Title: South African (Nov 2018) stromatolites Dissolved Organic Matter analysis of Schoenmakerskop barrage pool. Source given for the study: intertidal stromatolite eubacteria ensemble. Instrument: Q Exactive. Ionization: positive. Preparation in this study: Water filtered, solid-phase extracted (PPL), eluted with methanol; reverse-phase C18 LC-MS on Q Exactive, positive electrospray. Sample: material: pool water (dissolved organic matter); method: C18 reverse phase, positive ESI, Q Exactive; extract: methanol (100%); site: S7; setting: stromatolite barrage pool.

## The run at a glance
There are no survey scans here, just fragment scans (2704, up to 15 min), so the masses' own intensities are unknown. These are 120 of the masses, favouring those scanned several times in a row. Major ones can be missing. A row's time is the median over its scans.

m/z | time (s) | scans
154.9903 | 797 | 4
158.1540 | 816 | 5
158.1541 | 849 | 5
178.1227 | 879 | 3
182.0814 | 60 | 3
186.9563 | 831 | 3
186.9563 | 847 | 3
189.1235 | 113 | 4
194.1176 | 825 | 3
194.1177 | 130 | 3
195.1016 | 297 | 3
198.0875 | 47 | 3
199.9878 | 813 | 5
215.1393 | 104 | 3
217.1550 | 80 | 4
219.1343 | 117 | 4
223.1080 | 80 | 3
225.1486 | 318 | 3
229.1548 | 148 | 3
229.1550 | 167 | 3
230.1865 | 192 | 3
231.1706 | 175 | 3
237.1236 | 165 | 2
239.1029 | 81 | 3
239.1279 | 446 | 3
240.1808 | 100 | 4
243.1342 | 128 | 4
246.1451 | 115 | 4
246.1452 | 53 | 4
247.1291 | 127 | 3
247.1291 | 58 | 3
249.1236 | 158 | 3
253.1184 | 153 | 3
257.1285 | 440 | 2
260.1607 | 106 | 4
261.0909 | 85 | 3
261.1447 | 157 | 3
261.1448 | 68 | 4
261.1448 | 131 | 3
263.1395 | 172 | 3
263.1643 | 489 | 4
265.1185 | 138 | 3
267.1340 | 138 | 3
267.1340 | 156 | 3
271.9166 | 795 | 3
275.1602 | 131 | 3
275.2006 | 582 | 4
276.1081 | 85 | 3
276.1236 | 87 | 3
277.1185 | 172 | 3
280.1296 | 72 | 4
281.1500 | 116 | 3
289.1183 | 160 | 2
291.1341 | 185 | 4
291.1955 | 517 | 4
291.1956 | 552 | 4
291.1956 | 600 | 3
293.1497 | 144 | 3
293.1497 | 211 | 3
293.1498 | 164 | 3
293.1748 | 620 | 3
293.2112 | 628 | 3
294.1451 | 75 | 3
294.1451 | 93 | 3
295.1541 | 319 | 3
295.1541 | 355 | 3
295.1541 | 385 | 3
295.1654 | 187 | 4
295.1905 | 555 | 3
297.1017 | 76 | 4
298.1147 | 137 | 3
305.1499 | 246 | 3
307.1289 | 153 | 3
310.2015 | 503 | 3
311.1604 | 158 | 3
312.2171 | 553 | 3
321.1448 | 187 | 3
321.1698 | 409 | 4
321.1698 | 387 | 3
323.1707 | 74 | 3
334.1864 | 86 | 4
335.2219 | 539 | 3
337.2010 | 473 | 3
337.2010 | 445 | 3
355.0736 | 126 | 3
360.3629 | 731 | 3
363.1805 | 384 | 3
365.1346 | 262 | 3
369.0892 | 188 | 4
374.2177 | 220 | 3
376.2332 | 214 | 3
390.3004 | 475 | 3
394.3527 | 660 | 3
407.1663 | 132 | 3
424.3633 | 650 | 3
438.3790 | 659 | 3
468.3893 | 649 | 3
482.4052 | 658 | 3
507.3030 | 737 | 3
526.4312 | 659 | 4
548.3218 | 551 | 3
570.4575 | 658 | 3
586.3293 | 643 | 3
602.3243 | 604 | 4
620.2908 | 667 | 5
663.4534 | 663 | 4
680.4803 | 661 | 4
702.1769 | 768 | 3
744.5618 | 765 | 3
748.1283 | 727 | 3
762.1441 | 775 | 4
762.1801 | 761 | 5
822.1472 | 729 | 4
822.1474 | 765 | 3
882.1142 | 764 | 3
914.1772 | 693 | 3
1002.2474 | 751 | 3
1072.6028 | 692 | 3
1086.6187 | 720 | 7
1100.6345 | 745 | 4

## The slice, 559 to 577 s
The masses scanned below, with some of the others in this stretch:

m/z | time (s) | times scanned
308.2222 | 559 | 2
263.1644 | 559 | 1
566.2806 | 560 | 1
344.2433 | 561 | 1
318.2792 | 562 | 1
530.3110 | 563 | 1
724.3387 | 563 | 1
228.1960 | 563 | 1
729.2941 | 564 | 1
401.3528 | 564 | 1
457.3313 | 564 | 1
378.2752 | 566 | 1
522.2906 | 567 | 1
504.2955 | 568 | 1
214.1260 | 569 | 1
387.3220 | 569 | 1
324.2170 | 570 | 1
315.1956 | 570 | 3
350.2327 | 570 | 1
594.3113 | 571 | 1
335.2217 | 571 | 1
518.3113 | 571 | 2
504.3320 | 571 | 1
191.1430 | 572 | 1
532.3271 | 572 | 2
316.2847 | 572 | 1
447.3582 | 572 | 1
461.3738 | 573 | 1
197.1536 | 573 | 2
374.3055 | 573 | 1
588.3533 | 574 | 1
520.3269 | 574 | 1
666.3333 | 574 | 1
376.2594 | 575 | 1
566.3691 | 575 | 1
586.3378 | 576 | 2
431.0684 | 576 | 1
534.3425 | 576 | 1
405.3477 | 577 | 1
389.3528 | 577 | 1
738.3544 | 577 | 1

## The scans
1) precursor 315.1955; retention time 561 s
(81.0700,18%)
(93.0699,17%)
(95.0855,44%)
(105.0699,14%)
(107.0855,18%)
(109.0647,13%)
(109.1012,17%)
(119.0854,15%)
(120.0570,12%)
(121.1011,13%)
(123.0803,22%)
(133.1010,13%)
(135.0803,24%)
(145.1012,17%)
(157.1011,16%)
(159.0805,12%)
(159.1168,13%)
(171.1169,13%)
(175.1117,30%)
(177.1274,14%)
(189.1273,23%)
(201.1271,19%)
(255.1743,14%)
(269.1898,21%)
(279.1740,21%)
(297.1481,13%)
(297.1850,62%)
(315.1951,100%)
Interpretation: Ion formula C20H27O3+; adduct and structure open. Confidence 1.00.
Peaks:
  m/z 81.0700 C6H9+
  m/z 93.0699 C7H9+
  m/z 95.0855 C7H11+
  m/z 105.0699 C8H9+
  m/z 107.0855 C8H11+
  m/z 109.0647 C7H9O+
  m/z 109.1012 C8H13+
  m/z 119.0854 C9H11+ (C11H16O3 lost)
  m/z 120.0570 C8H8O+•
  m/z 123.0803 C8H11O+ (C12H16O2 lost)
  m/z 133.1010 C10H13+ (C10H14O3 lost)
  m/z 135.0803 C9H11O+ (C11H16O2 lost)
  m/z 145.1012 C11H13+ (C9H14O3 lost)
  m/z 157.1011 C12H13+ (C8H14O3 lost)
  m/z 159.0805 C11H11O+ (C9H16O2 lost)
  m/z 159.1168 C12H15+ (C8H12O3 lost)
  m/z 171.1169 C13H15+ (C7H12O3 lost)
  m/z 175.1117 C12H15O+ (C8H12O2 lost)
  m/z 177.1274 C12H17O+ (C8H10O2 lost)
  m/z 189.1273 C13H17O+ (C7H10O2 lost)
  m/z 201.1271 C14H17O+ (C6H10O2 lost)
  m/z 255.1743 C18H23O+ (C2H4O2 lost)
  m/z 269.1898 C19H25O+ (CH2O2 lost)
  m/z 279.1740 C20H23O+ (2 H2O lost)
  m/z 297.1850 C20H25O2+ (H2O lost)
  m/z 315.1951 C20H27O3+ (precursor)

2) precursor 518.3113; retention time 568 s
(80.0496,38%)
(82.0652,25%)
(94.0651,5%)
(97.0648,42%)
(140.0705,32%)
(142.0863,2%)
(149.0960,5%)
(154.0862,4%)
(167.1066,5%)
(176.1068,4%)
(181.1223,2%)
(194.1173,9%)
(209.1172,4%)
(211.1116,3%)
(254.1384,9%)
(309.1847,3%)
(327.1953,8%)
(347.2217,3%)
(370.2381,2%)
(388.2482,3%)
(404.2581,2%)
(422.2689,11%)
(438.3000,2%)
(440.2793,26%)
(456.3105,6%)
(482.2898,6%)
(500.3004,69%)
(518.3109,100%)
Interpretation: Ion formula C29H44NO7+; adduct and structure open. Confidence 0.98.
Peaks:
  m/z 80.0496 C5H6N+
  m/z 82.0652 C5H8N+
  m/z 94.0651 C6H8N+
  m/z 97.0648 C6H9O+
  m/z 140.0705 C7H10NO2+
  m/z 149.0960 C10H13O+
  m/z 154.0862 C8H12NO2+
  m/z 167.1066 C10H15O2+
  m/z 176.1068 C11H14NO+
  m/z 194.1173 C11H16NO2+
  m/z 209.1172 C12H17O3+
  m/z 211.1116 C15H15O+
  m/z 254.1384 C13H20NO4+
  m/z 309.1847 C21H25O2+
  m/z 327.1953 C21H27O3+ (C8H17NO4 lost)
  m/z 347.2217 C21H31O4+ (C8H13NO3 lost)
  m/z 422.2689 C27H36NO3+
  m/z 440.2793 C27H38NO4+ (C2H6O3 lost)
  m/z 456.3105 C28H42NO4+ (CH2O3 lost)
  m/z 482.2898 C29H40NO5+ (2 H2O lost)
  m/z 500.3004 C29H42NO6+ (H2O lost)
  m/z 518.3109 C29H44NO7+ (precursor)

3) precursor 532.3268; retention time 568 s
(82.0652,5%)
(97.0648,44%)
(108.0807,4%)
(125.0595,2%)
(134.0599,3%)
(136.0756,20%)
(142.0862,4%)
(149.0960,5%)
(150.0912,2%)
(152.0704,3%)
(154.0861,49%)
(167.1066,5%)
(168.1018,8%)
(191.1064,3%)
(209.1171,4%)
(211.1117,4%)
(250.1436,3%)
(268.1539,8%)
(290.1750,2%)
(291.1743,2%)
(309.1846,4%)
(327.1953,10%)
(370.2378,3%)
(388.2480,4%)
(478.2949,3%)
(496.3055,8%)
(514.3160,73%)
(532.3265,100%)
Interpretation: C30H46NO7+; most likely C30H45NO7 as [M+H]+. No structure assigned. Confidence 0.84.
Peaks:
  m/z 82.0652 C5H8N+
  m/z 97.0648 C6H9O+
  m/z 108.0807 C7H10N+
  m/z 136.0756 C8H10NO+
  m/z 142.0862 C7H12NO2+
  m/z 149.0960 C10H13O+
  m/z 154.0861 C8H12NO2+
  m/z 167.1066 C10H15O2+
  m/z 168.1018 C9H14NO2+
  m/z 209.1171 C12H17O3+
  m/z 211.1117 C15H15O+
  m/z 250.1436 C14H20NO3+
  m/z 268.1539 C14H22NO4+
  m/z 309.1846 C21H25O2+
  m/z 327.1953 C21H27O3+
  m/z 388.2480 C23H34NO4+ (C7H12O3 lost)
  m/z 496.3055 C30H42NO5+ (2 H2O lost)
  m/z 514.3160 C30H44NO6+ (H2O lost)
  m/z 532.3265 C30H46NO7+ (precursor)

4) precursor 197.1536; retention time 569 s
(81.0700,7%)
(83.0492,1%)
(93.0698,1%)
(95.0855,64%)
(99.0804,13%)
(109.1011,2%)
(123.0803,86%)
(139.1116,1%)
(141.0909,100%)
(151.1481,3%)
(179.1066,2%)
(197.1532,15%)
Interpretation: Ion formula C12H21O2+; adduct and structure open. Confidence 1.00.
Peaks:
  m/z 81.0700 C6H9+ (C6H12O2 lost)
  m/z 95.0855 C7H11+ (C5H10O2 lost)
  m/z 99.0804 C6H11O+ (C6H10O lost)
  m/z 123.0803 C8H11O+ (C4H10O lost)
  m/z 141.0909 C8H13O2+ (C4H8 lost)
  m/z 197.1532 C12H21O2+ (precursor)

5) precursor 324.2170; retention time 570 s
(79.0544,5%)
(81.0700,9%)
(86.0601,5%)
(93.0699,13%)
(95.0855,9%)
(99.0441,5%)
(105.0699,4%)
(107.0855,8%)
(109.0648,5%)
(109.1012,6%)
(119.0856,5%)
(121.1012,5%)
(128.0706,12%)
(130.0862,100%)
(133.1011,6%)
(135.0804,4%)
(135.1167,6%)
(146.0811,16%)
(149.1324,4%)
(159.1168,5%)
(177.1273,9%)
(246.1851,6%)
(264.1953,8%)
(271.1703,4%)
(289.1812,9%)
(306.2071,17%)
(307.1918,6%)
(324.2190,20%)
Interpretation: Ion formula C18H30NO4+; adduct and structure open. Confidence 0.99.
Peaks:
  m/z 79.0544 C6H7+
  m/z 81.0700 C6H9+
  m/z 86.0601 C4H8NO+
  m/z 93.0699 C7H9+
  m/z 95.0855 C7H11+
  m/z 99.0441 C5H7O2+
  m/z 105.0699 C8H9+
  m/z 107.0855 C8H11+
  m/z 109.0648 C7H9O+
  m/z 109.1012 C8H13+
  m/z 119.0856 C9H11+
  m/z 128.0706 C6H10NO2+ (C12H20O2 lost)
  m/z 130.0862 C6H12NO2+ (C12H18O2 lost)
  m/z 133.1011 C10H13+ (C8H17NO4 lost)
  m/z 135.0804 C9H11O+ (C9H19NO3 lost)
  m/z 135.1167 C10H15+ (C8H15NO4 lost)
  m/z 146.0811 C6H12NO3+ (C12H18O lost)
  m/z 149.1324 C11H17+ (C7H13NO4 lost)
  m/z 159.1168 C12H15+ (C6H15NO4 lost)
  m/z 177.1273 C12H17O+ (C6H13NO3 lost)
  m/z 246.1851 C16H24NO+ (C2H6O3 lost)
  m/z 264.1953 C16H26NO2+ (C2H4O2 lost)
  m/z 306.2071 C18H28NO3+ (H2O lost)
  m/z 324.2190 C18H30NO4+ (precursor)

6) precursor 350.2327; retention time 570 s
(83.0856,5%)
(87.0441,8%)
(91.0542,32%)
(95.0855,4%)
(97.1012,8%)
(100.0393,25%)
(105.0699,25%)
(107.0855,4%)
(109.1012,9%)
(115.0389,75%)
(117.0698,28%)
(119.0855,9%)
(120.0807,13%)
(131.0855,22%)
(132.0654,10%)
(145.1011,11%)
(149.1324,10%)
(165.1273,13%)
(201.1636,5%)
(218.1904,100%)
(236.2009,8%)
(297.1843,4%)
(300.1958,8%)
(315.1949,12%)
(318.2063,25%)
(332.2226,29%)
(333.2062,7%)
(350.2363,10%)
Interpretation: Ion formula C20H32NO4+; adduct and structure open. Confidence 1.00.
Peaks:
  m/z 83.0856 C6H11+
  m/z 87.0441 C4H7O2+
  m/z 91.0542 C7H7+
  m/z 95.0855 C7H11+
  m/z 97.1012 C7H13+
  m/z 100.0393 C4H6NO2+
  m/z 105.0699 C8H9+
  m/z 107.0855 C8H11+
  m/z 109.1012 C8H13+
  m/z 115.0389 C5H7O3+
  m/z 117.0698 C9H9+
  m/z 119.0855 C9H11+
  m/z 120.0807 C8H10N+
  m/z 131.0855 C10H11+
  m/z 132.0654 C5H10NO3+
  m/z 145.1011 C11H13+
  m/z 149.1324 C11H17+
  m/z 165.1273 C11H17O+ (C9H15NO3 lost)
  m/z 201.1636 C15H21+ (C5H11NO4 lost)
  m/z 218.1904 C15H24N+ (C5H8O4 lost)
  m/z 236.2009 C15H26NO+ (C5H6O3 lost)
  m/z 297.1843 C20H25O2+ (2 H2O + NH3 lost)
  m/z 300.1958 C19H26NO2+
  m/z 315.1949 C20H27O3+ (H2O + NH3 lost)
  m/z 318.2063 C19H28NO3+ (CH4O lost)
  m/z 332.2226 C20H30NO3+ (H2O lost)
  m/z 333.2062 C20H29O4+ (NH3 lost)
  m/z 350.2363 C20H32NO4+ (precursor)

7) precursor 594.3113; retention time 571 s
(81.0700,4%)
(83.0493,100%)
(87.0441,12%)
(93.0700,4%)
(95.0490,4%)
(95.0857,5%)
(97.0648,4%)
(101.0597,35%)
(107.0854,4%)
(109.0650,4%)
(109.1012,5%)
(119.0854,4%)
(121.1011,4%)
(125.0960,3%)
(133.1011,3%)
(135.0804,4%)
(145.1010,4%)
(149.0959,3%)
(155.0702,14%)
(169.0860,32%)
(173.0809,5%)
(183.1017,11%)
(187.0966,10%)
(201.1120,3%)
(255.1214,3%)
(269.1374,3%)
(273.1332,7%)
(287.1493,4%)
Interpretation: C27H48NO13+; most likely C27H44O13 as [M+NH4]+. No structure assigned. Confidence 0.96.
Peaks:
  m/z 83.0493 C5H7O+
  m/z 87.0441 C4H7O2+
  m/z 93.0700 C7H9+
  m/z 95.0857 C7H11+
  m/z 101.0597 C5H9O2+
  m/z 107.0854 C8H11+
  m/z 109.1012 C8H13+
  m/z 155.0702 C8H11O3+
  m/z 169.0860 C9H13O3+
  m/z 173.0809 C8H13O4+
  m/z 183.1017 C10H15O3+
  m/z 187.0966 C9H15O4+
  m/z 273.1332 C13H21O6+

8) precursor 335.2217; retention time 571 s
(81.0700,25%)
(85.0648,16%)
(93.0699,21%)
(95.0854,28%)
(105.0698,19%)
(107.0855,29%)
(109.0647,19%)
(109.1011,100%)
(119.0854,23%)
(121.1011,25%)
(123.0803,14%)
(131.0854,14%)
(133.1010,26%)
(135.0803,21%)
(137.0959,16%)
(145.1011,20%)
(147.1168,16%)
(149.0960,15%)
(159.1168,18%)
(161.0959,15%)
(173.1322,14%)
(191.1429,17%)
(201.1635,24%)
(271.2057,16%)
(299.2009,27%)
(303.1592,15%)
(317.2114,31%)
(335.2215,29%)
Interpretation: Ion formula C20H31O4+; adduct and structure open. Confidence 1.00.
Peaks:
  m/z 81.0700 C6H9+
  m/z 85.0648 C5H9O+
  m/z 93.0699 C7H9+
  m/z 95.0854 C7H11+
  m/z 105.0698 C8H9+
  m/z 107.0855 C8H11+
  m/z 109.0647 C7H9O+
  m/z 109.1011 C8H13+
  m/z 119.0854 C9H11+
  m/z 123.0803 C8H11O+
  m/z 131.0854 C10H11+
  m/z 133.1010 C10H13+
  m/z 135.0803 C9H11O+
  m/z 137.0959 C9H13O+ (C11H18O3 lost)
  m/z 145.1011 C11H13+ (C9H18O4 lost)
  m/z 147.1168 C11H15+ (C9H16O4 lost)
  m/z 149.0960 C10H13O+ (C10H18O3 lost)
  m/z 159.1168 C12H15+ (C8H16O4 lost)
  m/z 161.0959 C11H13O+ (C9H18O3 lost)
  m/z 173.1322 C13H17+ (C7H14O4 lost)
  m/z 191.1429 C13H19O+ (C7H12O3 lost)
  m/z 201.1635 C15H21+ (C5H10O4 lost)
  m/z 271.2057 C19H27O+ (CH2O2 + H2O lost)
  m/z 299.2009 C20H27O2+ (2 H2O lost)
  m/z 317.2114 C20H29O3+ (H2O lost)
  m/z 335.2215 C20H31O4+ (precursor)

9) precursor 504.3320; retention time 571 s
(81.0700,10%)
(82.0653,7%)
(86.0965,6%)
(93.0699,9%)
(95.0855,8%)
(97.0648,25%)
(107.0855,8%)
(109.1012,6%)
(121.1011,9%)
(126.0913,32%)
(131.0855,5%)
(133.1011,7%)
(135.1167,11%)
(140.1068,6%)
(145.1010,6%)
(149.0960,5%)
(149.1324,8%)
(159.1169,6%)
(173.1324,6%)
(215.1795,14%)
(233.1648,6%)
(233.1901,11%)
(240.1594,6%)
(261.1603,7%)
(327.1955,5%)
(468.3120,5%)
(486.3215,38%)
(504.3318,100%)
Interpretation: Ion formula C29H46NO6+; adduct and structure open. Confidence 0.98.
Peaks:
  m/z 81.0700 C6H9+
  m/z 82.0653 C5H8N+
  m/z 86.0965 C5H12N+
  m/z 93.0699 C7H9+
  m/z 95.0855 C7H11+
  m/z 97.0648 C6H9O+
  m/z 107.0855 C8H11+
  m/z 109.1012 C8H13+
  m/z 126.0913 C7H12NO+
  m/z 131.0855 C10H11+
  m/z 133.1011 C10H13+
  m/z 135.1167 C10H15+
  m/z 140.1068 C8H14NO+
  m/z 145.1010 C11H13+
  m/z 149.0960 C10H13O+
  m/z 149.1324 C11H17+
  m/z 159.1169 C12H15+
  m/z 173.1324 C13H17+
  m/z 215.1795 C16H23+
  m/z 233.1901 C16H25O+
  m/z 240.1594 C13H22NO3+
  m/z 327.1955 C21H27O3+ (C8H19NO3 lost)
  m/z 468.3120 C29H42NO4+ (2 H2O lost)
  m/z 486.3215 C29H44NO5+ (H2O lost)
  m/z 504.3318 C29H46NO6+ (precursor)

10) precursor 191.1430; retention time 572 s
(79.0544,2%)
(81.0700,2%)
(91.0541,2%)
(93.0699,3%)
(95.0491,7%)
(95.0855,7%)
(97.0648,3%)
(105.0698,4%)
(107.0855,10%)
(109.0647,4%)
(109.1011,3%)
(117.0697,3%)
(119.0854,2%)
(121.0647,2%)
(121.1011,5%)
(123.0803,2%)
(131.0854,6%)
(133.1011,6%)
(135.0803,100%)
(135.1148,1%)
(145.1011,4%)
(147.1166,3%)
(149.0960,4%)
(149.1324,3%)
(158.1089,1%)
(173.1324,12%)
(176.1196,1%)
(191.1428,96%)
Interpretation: Ion formula C13H19O+; adduct and structure open. Confidence 1.00.
Peaks:
  m/z 95.0491 C6H7O+ (C7H12 lost)
  m/z 95.0855 C7H11+ (C6H8O lost)
  m/z 107.0855 C8H11+ (C5H8O lost)
  m/z 131.0854 C10H11+ (C3H8O lost)
  m/z 133.1011 C10H13+ (C3H6O lost)
  m/z 135.0803 C9H11O+ (C4H8 lost)
  m/z 173.1324 C13H17+ (H2O lost)
  m/z 191.1428 C13H19O+ (precursor)

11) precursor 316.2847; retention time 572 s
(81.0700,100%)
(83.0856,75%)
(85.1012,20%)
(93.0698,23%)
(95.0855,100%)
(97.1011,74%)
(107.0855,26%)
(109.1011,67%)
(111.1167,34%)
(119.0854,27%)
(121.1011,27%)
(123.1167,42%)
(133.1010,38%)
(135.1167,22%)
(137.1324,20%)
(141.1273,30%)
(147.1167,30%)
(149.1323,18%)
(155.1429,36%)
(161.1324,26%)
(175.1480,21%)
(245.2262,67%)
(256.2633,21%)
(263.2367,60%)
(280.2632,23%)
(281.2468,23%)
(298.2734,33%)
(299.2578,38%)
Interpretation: Ion formula C18H38NO3+; adduct and structure open. Confidence 1.00.
Peaks:
  m/z 81.0700 C6H9+
  m/z 83.0856 C6H11+
  m/z 85.1012 C6H13+
  m/z 93.0698 C7H9+
  m/z 95.0855 C7H11+
  m/z 97.1011 C7H13+
  m/z 107.0855 C8H11+
  m/z 109.1011 C8H13+
  m/z 111.1167 C8H15+
  m/z 119.0854 C9H11+
  m/z 123.1167 C9H15+
  m/z 133.1010 C10H13+
  m/z 135.1167 C10H15+
  m/z 137.1324 C10H17+
  m/z 141.1273 C9H17O+ (C9H21NO2 lost)
  m/z 147.1167 C11H15+
  m/z 149.1323 C11H17+
  m/z 155.1429 C10H19O+ (C8H19NO2 lost)
  m/z 161.1324 C12H17+
  m/z 245.2262 C18H29+
  m/z 256.2633 C16H34NO+ (C2H4O2 lost)
  m/z 263.2367 C18H31O+ (2 H2O + NH3 lost)
  m/z 280.2632 C18H34NO+ (2 H2O lost)
  m/z 281.2468 C18H33O2+ (H2O + NH3 lost)
  m/z 298.2734 C18H36NO2+ (H2O lost)
  m/z 299.2578 C18H35O3+ (NH3 lost)

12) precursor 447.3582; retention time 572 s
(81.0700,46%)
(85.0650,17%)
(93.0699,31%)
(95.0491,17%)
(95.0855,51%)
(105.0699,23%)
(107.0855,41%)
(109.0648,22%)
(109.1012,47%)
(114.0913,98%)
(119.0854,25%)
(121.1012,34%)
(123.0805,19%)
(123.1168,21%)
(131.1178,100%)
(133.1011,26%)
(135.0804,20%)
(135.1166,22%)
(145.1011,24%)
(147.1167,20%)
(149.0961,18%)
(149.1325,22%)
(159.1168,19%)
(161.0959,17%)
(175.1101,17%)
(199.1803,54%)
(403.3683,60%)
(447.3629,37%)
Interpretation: C27H47N2O3+; most likely C27H46N2O3 as [M+H]+. No structure assigned. Confidence 0.74.
Peaks:
  m/z 81.0700 C6H9+
  m/z 85.0650 C5H9O+
  m/z 93.0699 C7H9+
  m/z 95.0491 C6H7O+
  m/z 95.0855 C7H11+
  m/z 105.0699 C8H9+
  m/z 107.0855 C8H11+
  m/z 109.0648 C7H9O+
  m/z 109.1012 C8H13+
  m/z 114.0913 C6H12NO+
  m/z 119.0854 C9H11+
  m/z 123.0805 C8H11O+
  m/z 123.1168 C9H15+
  m/z 131.1178 C6H15N2O+
  m/z 133.1011 C10H13+
  m/z 135.0804 C9H11O+
  m/z 135.1166 C10H15+
  m/z 145.1011 C11H13+
  m/z 147.1167 C11H15+
  m/z 149.0961 C10H13O+
  m/z 149.1325 C11H17+
  m/z 159.1168 C12H15+
  m/z 161.0959 C11H13O+
  m/z 199.1803 C11H23N2O+
  m/z 403.3683 C26H47N2O+ (CO2 lost)
  m/z 447.3629 C27H47N2O3+ (precursor)

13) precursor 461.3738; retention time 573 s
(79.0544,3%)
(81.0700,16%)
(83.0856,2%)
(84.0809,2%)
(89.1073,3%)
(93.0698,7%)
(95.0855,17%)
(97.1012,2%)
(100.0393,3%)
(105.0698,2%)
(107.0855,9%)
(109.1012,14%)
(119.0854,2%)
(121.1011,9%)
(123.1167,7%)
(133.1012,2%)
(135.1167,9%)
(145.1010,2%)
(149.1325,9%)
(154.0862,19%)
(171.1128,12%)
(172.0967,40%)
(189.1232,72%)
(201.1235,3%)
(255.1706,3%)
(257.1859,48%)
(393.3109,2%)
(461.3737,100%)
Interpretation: C28H49N2O3+; most likely C28H48N2O3 as [M+H]+. No structure assigned. Confidence 0.77.
Peaks:
  m/z 79.0544 C6H7+
  m/z 81.0700 C6H9+
  m/z 89.1073 C4H13N2+
  m/z 93.0698 C7H9+
  m/z 95.0855 C7H11+
  m/z 107.0855 C8H11+
  m/z 109.1012 C8H13+
  m/z 123.1167 C9H15+
  m/z 135.1167 C10H15+
  m/z 149.1325 C11H17+
  m/z 154.0862 C8H12NO2+
  m/z 171.1128 C8H15N2O2+
  m/z 172.0967 C8H14NO3+
  m/z 189.1232 C8H17N2O3+
  m/z 255.1706 C13H23N2O3+
  m/z 257.1859 C13H25N2O3+
  m/z 461.3737 C28H49N2O3+ (precursor)

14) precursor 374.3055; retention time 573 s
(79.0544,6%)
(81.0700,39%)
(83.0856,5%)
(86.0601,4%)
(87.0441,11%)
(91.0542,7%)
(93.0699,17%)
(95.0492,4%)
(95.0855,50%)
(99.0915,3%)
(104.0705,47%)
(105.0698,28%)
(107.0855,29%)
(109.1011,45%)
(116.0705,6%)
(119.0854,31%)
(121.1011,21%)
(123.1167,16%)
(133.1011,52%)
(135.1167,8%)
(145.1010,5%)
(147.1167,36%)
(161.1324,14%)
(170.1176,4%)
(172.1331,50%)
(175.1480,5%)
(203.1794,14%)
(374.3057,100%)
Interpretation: Ion formula probably C24H40NO2+. Confidence 0.76.
Peaks:
  m/z 79.0544 C6H7+
  m/z 81.0700 C6H9+
  m/z 83.0856 C6H11+
  m/z 86.0601 C4H8NO+
  m/z 87.0441 C4H7O2+
  m/z 91.0542 C7H7+
  m/z 93.0699 C7H9+
  m/z 95.0492 C6H7O+
  m/z 95.0855 C7H11+
  m/z 104.0705 C4H10NO2+
  m/z 105.0698 C8H9+
  m/z 107.0855 C8H11+
  m/z 109.1011 C8H13+
  m/z 116.0705 C5H10NO2+
  m/z 119.0854 C9H11+
  m/z 123.1167 C9H15+
  m/z 133.1011 C10H13+
  m/z 135.1167 C10H15+
  m/z 145.1010 C11H13+
  m/z 147.1167 C11H15+
  m/z 161.1324 C12H17+
  m/z 170.1176 C9H16NO2+
  m/z 172.1331 C9H18NO2+
  m/z 175.1480 C13H19+ (C11H21NO2 lost)
  m/z 203.1794 C15H23+ (C9H17NO2 lost)
  m/z 374.3057 C24H40NO2+ (precursor)

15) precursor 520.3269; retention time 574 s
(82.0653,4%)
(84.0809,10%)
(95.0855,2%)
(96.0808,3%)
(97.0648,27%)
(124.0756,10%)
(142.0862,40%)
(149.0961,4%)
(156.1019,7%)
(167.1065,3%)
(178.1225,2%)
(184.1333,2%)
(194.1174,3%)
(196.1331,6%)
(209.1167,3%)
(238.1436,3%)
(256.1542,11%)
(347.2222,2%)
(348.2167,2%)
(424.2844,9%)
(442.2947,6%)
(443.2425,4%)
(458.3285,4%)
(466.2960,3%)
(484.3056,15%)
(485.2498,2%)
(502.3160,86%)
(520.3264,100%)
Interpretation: Ion formula C29H46NO7+; adduct and structure open. Confidence 0.93.
Peaks:
  m/z 82.0653 C5H8N+
  m/z 84.0809 C5H10N+
  m/z 97.0648 C6H9O+
  m/z 124.0756 C7H10NO+
  m/z 142.0862 C7H12NO2+
  m/z 149.0961 C10H13O+
  m/z 156.1019 C8H14NO2+
  m/z 167.1065 C10H15O2+
  m/z 196.1331 C11H18NO2+
  m/z 256.1542 C13H22NO4+
  m/z 424.2844 C27H38NO3+
  m/z 442.2947 C27H40NO4+ (C2H6O3 lost)
  m/z 443.2425 C26H35O6+
  m/z 484.3056 C29H42NO5+ (2 H2O lost)
  m/z 502.3160 C29H44NO6+ (H2O lost)
  m/z 520.3264 C29H46NO7+ (precursor)

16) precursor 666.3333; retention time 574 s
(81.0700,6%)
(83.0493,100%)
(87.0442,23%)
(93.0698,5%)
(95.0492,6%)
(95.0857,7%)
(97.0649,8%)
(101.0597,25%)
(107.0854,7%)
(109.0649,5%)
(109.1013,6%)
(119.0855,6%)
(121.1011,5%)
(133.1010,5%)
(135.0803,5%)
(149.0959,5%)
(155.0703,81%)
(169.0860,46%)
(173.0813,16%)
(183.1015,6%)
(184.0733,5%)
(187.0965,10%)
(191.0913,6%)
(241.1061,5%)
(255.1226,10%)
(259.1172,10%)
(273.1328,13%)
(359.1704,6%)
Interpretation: C30H52NO15+; most likely C30H48O15 as [M+NH4]+. No structure assigned. Confidence 0.97. Likely class: Carboxylic acids and derivatives.
Peaks:
  m/z 81.0700 C6H9+
  m/z 83.0493 C5H7O+
  m/z 87.0442 C4H7O2+
  m/z 93.0698 C7H9+
  m/z 95.0492 C6H7O+
  m/z 95.0857 C7H11+
  m/z 97.0649 C6H9O+
  m/z 101.0597 C5H9O2+
  m/z 107.0854 C8H11+
  m/z 109.0649 C7H9O+
  m/z 109.1013 C8H13+
  m/z 119.0855 C9H11+
  m/z 133.1010 C10H13+
  m/z 135.0803 C9H11O+
  m/z 149.0959 C10H13O+
  m/z 155.0703 C8H11O3+
  m/z 169.0860 C9H13O3+
  m/z 173.0813 C8H13O4+
  m/z 183.1015 C10H15O3+
  m/z 187.0965 C9H15O4+
  m/z 191.0913 C8H15O5+
  m/z 241.1061 C12H17O5+
  m/z 255.1226 C13H19O5+
  m/z 259.1172 C12H19O6+
  m/z 273.1328 C13H21O6+
  m/z 359.1704 C17H27O8+

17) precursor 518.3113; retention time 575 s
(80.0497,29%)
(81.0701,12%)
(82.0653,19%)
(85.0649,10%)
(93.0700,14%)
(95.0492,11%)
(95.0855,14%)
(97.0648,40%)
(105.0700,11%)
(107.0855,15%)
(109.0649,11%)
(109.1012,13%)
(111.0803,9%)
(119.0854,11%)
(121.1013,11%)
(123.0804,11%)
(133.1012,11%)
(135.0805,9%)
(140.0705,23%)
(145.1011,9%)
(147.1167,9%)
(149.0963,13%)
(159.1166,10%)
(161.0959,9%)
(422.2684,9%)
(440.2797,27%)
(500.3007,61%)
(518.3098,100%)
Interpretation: Ion formula probably C29H44NO7+. Confidence 0.78.
Peaks:
  m/z 80.0497 C5H6N+
  m/z 81.0701 C6H9+
  m/z 82.0653 C5H8N+
  m/z 85.0649 C5H9O+
  m/z 93.0700 C7H9+
  m/z 95.0492 C6H7O+
  m/z 95.0855 C7H11+
  m/z 97.0648 C6H9O+
  m/z 105.0700 C8H9+
  m/z 107.0855 C8H11+
  m/z 109.0649 C7H9O+
  m/z 109.1012 C8H13+
  m/z 111.0803 C7H11O+
  m/z 119.0854 C9H11+
  m/z 123.0804 C8H11O+
  m/z 133.1012 C10H13+
  m/z 135.0805 C9H11O+
  m/z 140.0705 C7H10NO2+
  m/z 145.1011 C11H13+
  m/z 147.1167 C11H15+
  m/z 149.0963 C10H13O+
  m/z 159.1166 C12H15+
  m/z 161.0959 C11H13O+
  m/z 422.2684 C27H36NO3+
  m/z 440.2797 C27H38NO4+ (C2H6O3 lost)
  m/z 500.3007 C29H42NO6+ (H2O lost)
  m/z 518.3098 C29H44NO7+ (precursor)

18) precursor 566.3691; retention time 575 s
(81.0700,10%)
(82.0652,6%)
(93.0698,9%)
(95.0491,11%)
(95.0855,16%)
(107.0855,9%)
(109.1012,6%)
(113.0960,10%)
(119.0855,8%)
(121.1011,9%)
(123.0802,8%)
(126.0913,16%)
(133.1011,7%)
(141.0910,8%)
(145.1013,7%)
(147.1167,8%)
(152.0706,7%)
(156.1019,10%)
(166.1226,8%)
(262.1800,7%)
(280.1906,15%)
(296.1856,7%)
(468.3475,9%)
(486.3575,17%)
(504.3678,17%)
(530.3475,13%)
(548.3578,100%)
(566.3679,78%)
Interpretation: Ion formula probably C31H52NO8+. Confidence 0.82.
Peaks:
  m/z 81.0700 C6H9+
  m/z 82.0652 C5H8N+
  m/z 93.0698 C7H9+
  m/z 95.0491 C6H7O+
  m/z 95.0855 C7H11+
  m/z 107.0855 C8H11+
  m/z 109.1012 C8H13+
  m/z 113.0960 C7H13O+
  m/z 119.0855 C9H11+
  m/z 123.0802 C8H11O+
  m/z 126.0913 C7H12NO+
  m/z 133.1011 C10H13+
  m/z 141.0910 C8H13O2+
  m/z 145.1013 C11H13+
  m/z 147.1167 C11H15+
  m/z 152.0706 C8H10NO2+
  m/z 156.1019 C8H14NO2+
  m/z 166.1226 C10H16NO+
  m/z 262.1800 C16H24NO2+
  m/z 280.1906 C16H26NO3+
  m/z 296.1856 C16H26NO4+
  m/z 468.3475 C30H46NO3+
  m/z 486.3575 C30H48NO4+ (CH4O4 lost)
  m/z 504.3678 C30H50NO5+ (CH2O3 lost)
  m/z 530.3475 C31H48NO6+ (2 H2O lost)
  m/z 548.3578 C31H50NO7+ (H2O lost)
  m/z 566.3679 C31H52NO8+ (precursor)

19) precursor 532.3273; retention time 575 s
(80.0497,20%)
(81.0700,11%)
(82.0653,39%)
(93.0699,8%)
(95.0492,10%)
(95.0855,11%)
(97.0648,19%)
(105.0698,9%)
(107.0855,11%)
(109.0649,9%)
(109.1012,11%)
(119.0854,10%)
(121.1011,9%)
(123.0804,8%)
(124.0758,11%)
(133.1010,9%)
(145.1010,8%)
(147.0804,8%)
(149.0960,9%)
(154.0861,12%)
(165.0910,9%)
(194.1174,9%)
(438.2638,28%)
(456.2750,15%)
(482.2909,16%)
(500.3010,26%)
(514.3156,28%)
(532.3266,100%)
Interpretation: Ion formula C30H46NO7+; adduct and structure open. Confidence 0.97.
Peaks:
  m/z 80.0497 C5H6N+
  m/z 81.0700 C6H9+
  m/z 82.0653 C5H8N+
  m/z 93.0699 C7H9+
  m/z 95.0492 C6H7O+
  m/z 95.0855 C7H11+
  m/z 97.0648 C6H9O+
  m/z 105.0698 C8H9+
  m/z 107.0855 C8H11+
  m/z 109.0649 C7H9O+
  m/z 109.1012 C8H13+
  m/z 119.0854 C9H11+
  m/z 123.0804 C8H11O+
  m/z 124.0758 C7H10NO+
  m/z 133.1010 C10H13+
  m/z 145.1010 C11H13+
  m/z 147.0804 C10H11O+
  m/z 149.0960 C10H13O+
  m/z 154.0861 C8H12NO2+
  m/z 165.0910 C10H13O2+
  m/z 194.1174 C11H16NO2+
  m/z 438.2638 C27H36NO4+
  m/z 456.2750 C27H38NO5+ (C3H8O2 lost)
  m/z 482.2909 C29H40NO5+
  m/z 500.3010 C29H42NO6+ (CH4O lost)
  m/z 514.3156 C30H44NO6+ (H2O lost)
  m/z 532.3266 C30H46NO7+ (precursor)

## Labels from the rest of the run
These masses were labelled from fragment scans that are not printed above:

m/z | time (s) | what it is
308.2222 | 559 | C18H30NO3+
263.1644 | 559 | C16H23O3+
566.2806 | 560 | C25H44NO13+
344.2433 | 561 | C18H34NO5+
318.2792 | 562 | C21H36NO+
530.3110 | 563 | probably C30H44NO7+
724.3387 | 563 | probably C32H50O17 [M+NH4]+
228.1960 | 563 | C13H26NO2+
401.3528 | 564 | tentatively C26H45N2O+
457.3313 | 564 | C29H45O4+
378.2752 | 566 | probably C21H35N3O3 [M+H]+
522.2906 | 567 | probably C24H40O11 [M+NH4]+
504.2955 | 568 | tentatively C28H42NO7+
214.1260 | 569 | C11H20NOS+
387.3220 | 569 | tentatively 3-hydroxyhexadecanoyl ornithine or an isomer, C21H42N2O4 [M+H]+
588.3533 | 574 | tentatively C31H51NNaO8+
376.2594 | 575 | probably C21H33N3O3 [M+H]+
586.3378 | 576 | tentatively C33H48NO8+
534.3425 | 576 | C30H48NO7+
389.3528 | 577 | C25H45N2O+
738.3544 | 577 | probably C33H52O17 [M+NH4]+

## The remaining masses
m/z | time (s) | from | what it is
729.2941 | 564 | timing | probably [M+Na]+ of the molecule that gives 724.3387 (C32H50O17)
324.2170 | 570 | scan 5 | C18H30NO4+
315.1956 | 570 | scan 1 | C20H27O3+
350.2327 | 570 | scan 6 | C20H32NO4+
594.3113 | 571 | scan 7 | probably C27H44O13 [M+NH4]+
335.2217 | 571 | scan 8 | C20H31O4+
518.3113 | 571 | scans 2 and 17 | C29H44NO7+
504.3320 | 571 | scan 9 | C29H46NO6+
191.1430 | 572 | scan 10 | C13H19O+
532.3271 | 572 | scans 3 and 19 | probably C30H45NO7 [M+H]+
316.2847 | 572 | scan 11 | C18H38NO3+
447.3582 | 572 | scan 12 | probably C27H46N2O3 [M+H]+
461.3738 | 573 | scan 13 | probably C28H48N2O3 [M+H]+
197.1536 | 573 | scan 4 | C12H21O2+
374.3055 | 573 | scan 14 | tentatively C24H40NO2+
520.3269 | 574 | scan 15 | C29H46NO7+
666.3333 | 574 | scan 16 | probably C30H48O15 [M+NH4]+
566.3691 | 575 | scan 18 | tentatively C31H52NO8+
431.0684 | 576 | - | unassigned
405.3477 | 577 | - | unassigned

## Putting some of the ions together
- At 563 s, 2 masses probably come from one molecule, C32H50O17: 724.3387 [M+NH4]+ and 729.2941 [M+Na]+.